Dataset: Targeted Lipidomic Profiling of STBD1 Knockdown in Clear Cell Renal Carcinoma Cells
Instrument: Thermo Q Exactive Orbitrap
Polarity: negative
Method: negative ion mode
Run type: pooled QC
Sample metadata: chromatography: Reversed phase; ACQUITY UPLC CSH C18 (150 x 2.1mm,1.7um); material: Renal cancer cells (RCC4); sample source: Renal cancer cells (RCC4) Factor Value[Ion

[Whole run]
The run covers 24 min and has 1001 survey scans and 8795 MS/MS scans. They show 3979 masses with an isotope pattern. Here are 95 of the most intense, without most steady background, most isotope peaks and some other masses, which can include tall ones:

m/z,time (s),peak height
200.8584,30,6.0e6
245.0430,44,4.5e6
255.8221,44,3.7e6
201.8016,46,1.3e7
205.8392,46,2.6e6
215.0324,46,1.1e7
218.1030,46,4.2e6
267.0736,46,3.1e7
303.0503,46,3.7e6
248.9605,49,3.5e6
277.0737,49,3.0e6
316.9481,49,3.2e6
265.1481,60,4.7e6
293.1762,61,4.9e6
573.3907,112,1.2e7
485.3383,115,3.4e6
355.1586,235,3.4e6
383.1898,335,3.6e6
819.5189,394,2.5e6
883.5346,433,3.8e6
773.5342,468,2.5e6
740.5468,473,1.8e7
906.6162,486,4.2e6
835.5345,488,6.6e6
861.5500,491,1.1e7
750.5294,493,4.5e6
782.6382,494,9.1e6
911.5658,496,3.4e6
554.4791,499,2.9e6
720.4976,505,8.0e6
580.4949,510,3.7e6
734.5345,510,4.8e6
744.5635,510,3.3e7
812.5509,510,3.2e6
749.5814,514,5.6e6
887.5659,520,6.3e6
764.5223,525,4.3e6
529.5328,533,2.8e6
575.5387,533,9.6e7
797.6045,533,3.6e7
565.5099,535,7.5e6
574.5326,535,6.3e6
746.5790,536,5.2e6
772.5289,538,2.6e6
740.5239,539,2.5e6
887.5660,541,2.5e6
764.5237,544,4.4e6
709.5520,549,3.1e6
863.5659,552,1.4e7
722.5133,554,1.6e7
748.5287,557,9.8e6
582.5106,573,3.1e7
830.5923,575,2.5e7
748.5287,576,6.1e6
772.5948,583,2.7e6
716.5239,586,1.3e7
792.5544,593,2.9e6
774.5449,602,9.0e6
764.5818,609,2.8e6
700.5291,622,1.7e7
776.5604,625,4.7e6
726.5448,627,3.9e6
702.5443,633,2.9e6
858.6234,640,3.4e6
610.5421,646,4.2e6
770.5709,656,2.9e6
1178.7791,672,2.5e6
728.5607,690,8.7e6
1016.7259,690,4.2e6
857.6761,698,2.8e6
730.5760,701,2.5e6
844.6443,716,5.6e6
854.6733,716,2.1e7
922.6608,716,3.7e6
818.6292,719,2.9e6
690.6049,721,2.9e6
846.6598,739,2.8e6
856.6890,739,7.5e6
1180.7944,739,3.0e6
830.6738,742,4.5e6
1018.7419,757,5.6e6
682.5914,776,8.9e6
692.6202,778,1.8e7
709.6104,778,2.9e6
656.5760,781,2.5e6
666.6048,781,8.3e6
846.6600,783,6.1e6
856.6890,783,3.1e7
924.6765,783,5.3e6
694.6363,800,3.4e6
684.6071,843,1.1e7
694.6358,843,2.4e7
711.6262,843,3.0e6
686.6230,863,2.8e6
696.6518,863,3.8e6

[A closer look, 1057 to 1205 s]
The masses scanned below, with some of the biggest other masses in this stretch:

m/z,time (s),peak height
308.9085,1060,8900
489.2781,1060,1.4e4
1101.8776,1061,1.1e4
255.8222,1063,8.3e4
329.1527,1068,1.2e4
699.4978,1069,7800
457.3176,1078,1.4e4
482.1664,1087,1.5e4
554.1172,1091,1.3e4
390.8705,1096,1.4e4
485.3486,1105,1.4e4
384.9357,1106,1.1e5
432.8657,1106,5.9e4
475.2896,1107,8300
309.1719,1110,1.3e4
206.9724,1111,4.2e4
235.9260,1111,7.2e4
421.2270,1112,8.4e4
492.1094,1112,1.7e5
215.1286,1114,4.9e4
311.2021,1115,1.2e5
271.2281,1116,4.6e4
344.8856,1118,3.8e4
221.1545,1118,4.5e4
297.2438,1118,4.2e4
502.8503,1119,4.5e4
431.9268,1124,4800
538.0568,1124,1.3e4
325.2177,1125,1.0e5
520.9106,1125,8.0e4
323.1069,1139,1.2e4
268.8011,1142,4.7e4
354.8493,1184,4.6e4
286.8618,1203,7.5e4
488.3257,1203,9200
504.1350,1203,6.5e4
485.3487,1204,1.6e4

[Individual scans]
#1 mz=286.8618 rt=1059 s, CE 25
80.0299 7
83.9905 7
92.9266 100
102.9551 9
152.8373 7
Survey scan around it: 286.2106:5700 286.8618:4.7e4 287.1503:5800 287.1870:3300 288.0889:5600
Reads as inorganic or metal-containing ion.

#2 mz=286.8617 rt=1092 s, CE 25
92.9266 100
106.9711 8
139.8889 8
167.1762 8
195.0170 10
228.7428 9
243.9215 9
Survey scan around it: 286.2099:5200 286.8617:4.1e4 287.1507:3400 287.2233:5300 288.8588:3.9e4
Reads as inorganic or metal-containing ion.

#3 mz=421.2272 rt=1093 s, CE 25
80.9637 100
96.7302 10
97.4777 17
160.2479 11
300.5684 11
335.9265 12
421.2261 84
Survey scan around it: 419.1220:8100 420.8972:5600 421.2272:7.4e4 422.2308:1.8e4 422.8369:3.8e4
Best ion formula, uncertain: C20H37O7S-. This scan alone may not settle the call.

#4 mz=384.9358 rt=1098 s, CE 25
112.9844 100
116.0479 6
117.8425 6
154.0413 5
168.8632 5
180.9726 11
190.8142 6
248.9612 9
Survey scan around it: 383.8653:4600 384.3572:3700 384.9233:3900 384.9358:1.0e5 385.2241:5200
Likely salt cluster ion: C6O6F9Na2-.

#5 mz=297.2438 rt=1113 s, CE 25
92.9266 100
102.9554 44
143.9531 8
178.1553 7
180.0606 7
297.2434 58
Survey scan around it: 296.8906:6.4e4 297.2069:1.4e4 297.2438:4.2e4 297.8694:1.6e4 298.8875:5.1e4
Best ion formula, uncertain: C18H33O3-. This scan alone may not settle the call. Some main peaks are unassigned, so the spectrum may be mixed. The spectrum may be mixed.

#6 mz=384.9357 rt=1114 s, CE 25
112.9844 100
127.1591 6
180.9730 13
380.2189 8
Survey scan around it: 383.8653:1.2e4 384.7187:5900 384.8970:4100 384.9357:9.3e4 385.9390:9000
Reads as inorganic or metal-containing ion.

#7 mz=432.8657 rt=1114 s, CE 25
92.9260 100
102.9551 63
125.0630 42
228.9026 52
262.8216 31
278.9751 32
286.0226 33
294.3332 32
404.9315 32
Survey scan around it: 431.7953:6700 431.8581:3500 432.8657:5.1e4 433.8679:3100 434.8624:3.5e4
Reads as inorganic or metal-containing ion.

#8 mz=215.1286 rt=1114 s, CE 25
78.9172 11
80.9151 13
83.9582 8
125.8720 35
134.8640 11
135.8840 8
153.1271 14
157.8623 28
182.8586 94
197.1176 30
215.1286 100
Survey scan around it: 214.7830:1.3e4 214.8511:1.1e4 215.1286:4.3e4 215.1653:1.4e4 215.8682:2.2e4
Best ion formula, uncertain: C11H19O4-. This scan alone may not settle the call. The spectrum may be mixed.

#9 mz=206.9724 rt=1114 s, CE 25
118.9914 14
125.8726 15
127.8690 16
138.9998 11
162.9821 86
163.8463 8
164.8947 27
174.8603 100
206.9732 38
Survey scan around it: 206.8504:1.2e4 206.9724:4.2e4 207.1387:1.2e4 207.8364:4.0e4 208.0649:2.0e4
Reads as inorganic or metal-containing ion.

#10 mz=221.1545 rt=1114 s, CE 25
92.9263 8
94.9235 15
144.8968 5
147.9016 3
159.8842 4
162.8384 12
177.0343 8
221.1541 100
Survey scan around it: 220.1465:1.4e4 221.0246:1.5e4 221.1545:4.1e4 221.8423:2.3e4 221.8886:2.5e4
Ion formula C14H21O2-; adduct and structure open. May be an in-source fragment.

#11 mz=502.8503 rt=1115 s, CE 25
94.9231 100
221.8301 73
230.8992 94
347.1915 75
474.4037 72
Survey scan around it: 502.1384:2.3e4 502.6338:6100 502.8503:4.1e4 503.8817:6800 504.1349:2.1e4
Reads as inorganic or metal-containing ion.

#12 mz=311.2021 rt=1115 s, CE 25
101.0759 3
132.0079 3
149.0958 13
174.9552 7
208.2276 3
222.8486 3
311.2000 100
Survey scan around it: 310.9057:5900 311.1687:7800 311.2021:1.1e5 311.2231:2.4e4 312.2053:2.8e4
Likely formula C21H28O2 ([M-H]-, ion C21H27O2-).

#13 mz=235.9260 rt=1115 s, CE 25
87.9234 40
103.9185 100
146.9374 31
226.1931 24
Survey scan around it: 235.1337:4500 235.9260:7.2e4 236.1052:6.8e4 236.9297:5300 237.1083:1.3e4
Reads as inorganic or metal-containing ion. The spectrum may be mixed.

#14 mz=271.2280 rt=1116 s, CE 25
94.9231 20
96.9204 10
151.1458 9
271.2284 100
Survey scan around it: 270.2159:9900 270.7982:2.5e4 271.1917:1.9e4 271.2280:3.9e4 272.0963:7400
Best ion formula, uncertain: C16H31O3-. The spectrum may be mixed.

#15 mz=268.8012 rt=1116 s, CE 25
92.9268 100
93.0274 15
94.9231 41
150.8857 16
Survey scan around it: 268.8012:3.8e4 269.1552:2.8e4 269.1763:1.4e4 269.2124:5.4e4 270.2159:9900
Reads as inorganic or metal-containing ion. The spectrum may be mixed.

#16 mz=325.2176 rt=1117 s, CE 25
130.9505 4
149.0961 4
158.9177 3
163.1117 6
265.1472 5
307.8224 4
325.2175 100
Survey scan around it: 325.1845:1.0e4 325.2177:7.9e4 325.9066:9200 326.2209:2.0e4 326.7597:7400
Best ion formula, uncertain: C22H29O2-. This scan alone may not settle the call.

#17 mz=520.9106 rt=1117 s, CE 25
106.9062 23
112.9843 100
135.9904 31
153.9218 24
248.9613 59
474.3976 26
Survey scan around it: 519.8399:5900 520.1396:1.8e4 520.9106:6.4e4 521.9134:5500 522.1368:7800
Reads as inorganic or metal-containing ion.

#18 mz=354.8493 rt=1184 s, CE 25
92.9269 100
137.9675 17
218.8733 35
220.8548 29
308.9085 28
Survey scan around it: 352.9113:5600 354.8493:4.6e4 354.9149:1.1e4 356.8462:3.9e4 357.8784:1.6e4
Reads as inorganic or metal-containing ion.

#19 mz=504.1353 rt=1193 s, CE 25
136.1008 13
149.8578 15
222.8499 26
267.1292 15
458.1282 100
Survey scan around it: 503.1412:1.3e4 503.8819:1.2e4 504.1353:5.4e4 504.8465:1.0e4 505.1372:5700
Unassigned.

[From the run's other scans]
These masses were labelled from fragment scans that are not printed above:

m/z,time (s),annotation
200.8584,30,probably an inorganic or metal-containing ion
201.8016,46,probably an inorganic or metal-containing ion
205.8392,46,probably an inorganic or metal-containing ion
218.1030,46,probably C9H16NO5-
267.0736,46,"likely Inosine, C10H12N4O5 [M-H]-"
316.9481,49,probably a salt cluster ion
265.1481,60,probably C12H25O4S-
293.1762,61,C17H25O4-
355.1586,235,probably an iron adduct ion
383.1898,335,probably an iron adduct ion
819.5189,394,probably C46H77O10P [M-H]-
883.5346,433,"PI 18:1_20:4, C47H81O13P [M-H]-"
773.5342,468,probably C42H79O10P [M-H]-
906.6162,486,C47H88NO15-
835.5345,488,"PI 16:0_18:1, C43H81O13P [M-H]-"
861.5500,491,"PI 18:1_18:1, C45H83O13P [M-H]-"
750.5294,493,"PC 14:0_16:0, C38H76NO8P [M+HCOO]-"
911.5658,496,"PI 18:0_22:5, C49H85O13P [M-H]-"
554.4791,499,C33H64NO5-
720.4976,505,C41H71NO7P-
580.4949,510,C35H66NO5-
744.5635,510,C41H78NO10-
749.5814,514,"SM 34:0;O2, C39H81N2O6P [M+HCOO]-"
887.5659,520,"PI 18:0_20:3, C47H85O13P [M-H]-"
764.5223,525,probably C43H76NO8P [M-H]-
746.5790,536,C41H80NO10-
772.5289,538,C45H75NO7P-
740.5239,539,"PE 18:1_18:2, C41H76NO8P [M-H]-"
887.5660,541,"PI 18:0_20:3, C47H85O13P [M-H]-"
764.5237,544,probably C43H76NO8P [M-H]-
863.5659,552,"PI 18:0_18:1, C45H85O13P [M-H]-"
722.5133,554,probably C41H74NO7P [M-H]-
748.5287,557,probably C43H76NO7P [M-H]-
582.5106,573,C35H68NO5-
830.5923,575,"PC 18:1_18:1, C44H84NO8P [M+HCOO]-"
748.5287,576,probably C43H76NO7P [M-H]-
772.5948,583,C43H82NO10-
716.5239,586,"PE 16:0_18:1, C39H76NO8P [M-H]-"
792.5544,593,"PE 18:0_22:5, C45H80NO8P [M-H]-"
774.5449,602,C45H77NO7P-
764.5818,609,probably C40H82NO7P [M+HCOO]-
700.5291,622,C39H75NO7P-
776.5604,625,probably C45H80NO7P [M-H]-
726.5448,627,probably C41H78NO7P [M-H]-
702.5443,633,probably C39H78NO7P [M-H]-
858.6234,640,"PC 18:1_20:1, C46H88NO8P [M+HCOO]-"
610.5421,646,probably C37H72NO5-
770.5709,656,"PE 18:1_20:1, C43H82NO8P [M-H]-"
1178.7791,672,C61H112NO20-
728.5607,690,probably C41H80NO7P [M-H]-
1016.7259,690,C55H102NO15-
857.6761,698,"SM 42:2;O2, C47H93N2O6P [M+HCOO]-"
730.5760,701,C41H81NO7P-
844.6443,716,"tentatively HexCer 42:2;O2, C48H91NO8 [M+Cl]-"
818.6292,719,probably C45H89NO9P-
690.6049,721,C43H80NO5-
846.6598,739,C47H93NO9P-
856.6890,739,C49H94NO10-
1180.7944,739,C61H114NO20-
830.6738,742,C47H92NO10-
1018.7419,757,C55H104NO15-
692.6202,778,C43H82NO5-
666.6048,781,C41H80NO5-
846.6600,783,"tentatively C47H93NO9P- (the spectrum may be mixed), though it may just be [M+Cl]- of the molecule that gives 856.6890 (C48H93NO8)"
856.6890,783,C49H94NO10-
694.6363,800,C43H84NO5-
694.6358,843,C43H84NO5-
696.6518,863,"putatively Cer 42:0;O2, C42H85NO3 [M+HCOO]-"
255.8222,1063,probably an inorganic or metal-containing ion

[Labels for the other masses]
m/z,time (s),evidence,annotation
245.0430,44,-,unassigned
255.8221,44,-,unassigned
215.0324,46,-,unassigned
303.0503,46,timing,probably [M+Cl]- of the molecule that gives 267.0736 (likely Inosine)
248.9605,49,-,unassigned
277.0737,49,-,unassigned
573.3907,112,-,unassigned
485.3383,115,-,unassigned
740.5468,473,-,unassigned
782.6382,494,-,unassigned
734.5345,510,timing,probably [M+Cl]- of the molecule that gives 744.5635 (C40H77NO8)
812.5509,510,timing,probably [M+HCOO+HCOONa]- of the molecule that gives 744.5635 (C40H77NO8)
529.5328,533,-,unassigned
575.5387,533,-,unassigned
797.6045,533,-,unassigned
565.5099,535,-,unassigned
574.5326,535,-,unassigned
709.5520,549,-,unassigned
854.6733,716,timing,probably [M+HCOO]- of the molecule that gives 844.6443 (tentatively HexCer 42:2;O2)
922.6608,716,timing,probably [M+CF3COO]- of the molecule that gives 844.6443 (tentatively HexCer 42:2;O2)
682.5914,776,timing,probably [M+Cl]- of the molecule that gives 692.6202 (C42H81NO3)
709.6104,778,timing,probably [M+NO3]- of the molecule that gives 692.6202 (C42H81NO3)
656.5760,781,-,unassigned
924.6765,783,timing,probably [M+HCOO+HCOONa]- of the molecule that gives 856.6890 (C48H93NO8)
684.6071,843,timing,probably [M+Cl]- of the molecule that gives 694.6358 (C42H83NO3)
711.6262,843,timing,probably [M+NO3]- of the molecule that gives 694.6358 (C42H83NO3)
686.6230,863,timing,probably [M+Cl]- of the molecule that gives 696.6518 (putatively Cer 42:0;O2)
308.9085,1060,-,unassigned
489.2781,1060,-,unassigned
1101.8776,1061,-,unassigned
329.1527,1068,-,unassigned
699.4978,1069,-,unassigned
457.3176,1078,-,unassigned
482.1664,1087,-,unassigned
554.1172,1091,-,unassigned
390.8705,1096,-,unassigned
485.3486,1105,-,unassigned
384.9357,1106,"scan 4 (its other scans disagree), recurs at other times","probably a salt cluster ion (perhaps background, or a peak's tail)"
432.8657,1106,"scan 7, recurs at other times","probably an inorganic or metal-containing ion (perhaps background, or a peak's tail)"
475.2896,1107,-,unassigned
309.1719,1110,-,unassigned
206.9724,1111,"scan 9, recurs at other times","probably an inorganic or metal-containing ion (perhaps background, or a peak's tail)"
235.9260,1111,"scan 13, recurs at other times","probably an inorganic or metal-containing ion (perhaps background, or a peak's tail)"
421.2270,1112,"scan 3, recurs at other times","tentatively C20H37O7S- (perhaps background, or a peak's tail)"
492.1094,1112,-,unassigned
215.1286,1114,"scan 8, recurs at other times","tentatively C11H19O4- (the spectrum may be mixed) (perhaps background, or a peak's tail)"
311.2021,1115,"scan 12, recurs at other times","probably C21H28O2 [M-H]- (perhaps background, or a peak's tail)"
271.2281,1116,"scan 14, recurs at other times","tentatively C16H31O3- (the spectrum may be mixed) (perhaps background, or a peak's tail)"
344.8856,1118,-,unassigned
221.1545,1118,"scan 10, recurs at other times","probably C14H21O2- (perhaps background, or a peak's tail)"
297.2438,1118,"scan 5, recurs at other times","tentatively C18H33O3- (the spectrum may be mixed) (perhaps background, or a peak's tail)"
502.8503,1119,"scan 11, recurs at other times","probably an inorganic or metal-containing ion (perhaps background, or a peak's tail)"
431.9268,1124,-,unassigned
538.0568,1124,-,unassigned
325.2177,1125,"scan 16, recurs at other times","tentatively C22H29O2- (perhaps background, or a peak's tail)"
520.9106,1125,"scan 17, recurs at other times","probably an inorganic or metal-containing ion (perhaps background, or a peak's tail)"
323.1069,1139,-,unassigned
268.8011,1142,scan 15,probably an inorganic or metal-containing ion
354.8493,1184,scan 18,probably an inorganic or metal-containing ion
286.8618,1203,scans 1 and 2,probably an inorganic or metal-containing ion
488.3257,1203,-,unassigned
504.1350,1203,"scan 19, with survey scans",probably an isotope peak of 502.1384
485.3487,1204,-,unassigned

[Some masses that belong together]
- At 46 s, 2 masses probably come from one molecule, likely Inosine (C10H12N4O5): 267.0736 [M-H]- and 303.0503 [M+Cl]-.
- At 510 s, 3 masses probably come from one molecule, C40H77NO8: 744.5635 [M+HCOO]-, 734.5345 [M+Cl]- and 812.5509 [M+HCOO+HCOONa]-.
- At 716 s, 3 masses probably come from one molecule, tentatively HexCer 42:2;O2 (C48H91NO8): 844.6443 [M+Cl]-, 854.6733 [M+HCOO]- and 922.6608 [M+CF3COO]-.
- At 778 s, 3 masses probably come from one molecule, C42H81NO3: 692.6202 [M+HCOO]-, 682.5914 [M+Cl]- and 709.6104 [M+NO3]-.
- At 783 s, 2 masses probably come from one molecule, C48H93NO8: 856.6890 [M+HCOO]- and 924.6765 [M+HCOO+HCOONa]-.
- At 843 s, 3 masses probably come from one molecule, C42H83NO3: 694.6358 [M+HCOO]-, 684.6071 [M+Cl]- and 711.6262 [M+NO3]-.
- At 863 s, 2 masses probably come from one molecule, putatively Cer 42:0;O2 (C42H85NO3): 696.6518 [M+HCOO]- and 686.6230 [M+Cl]-.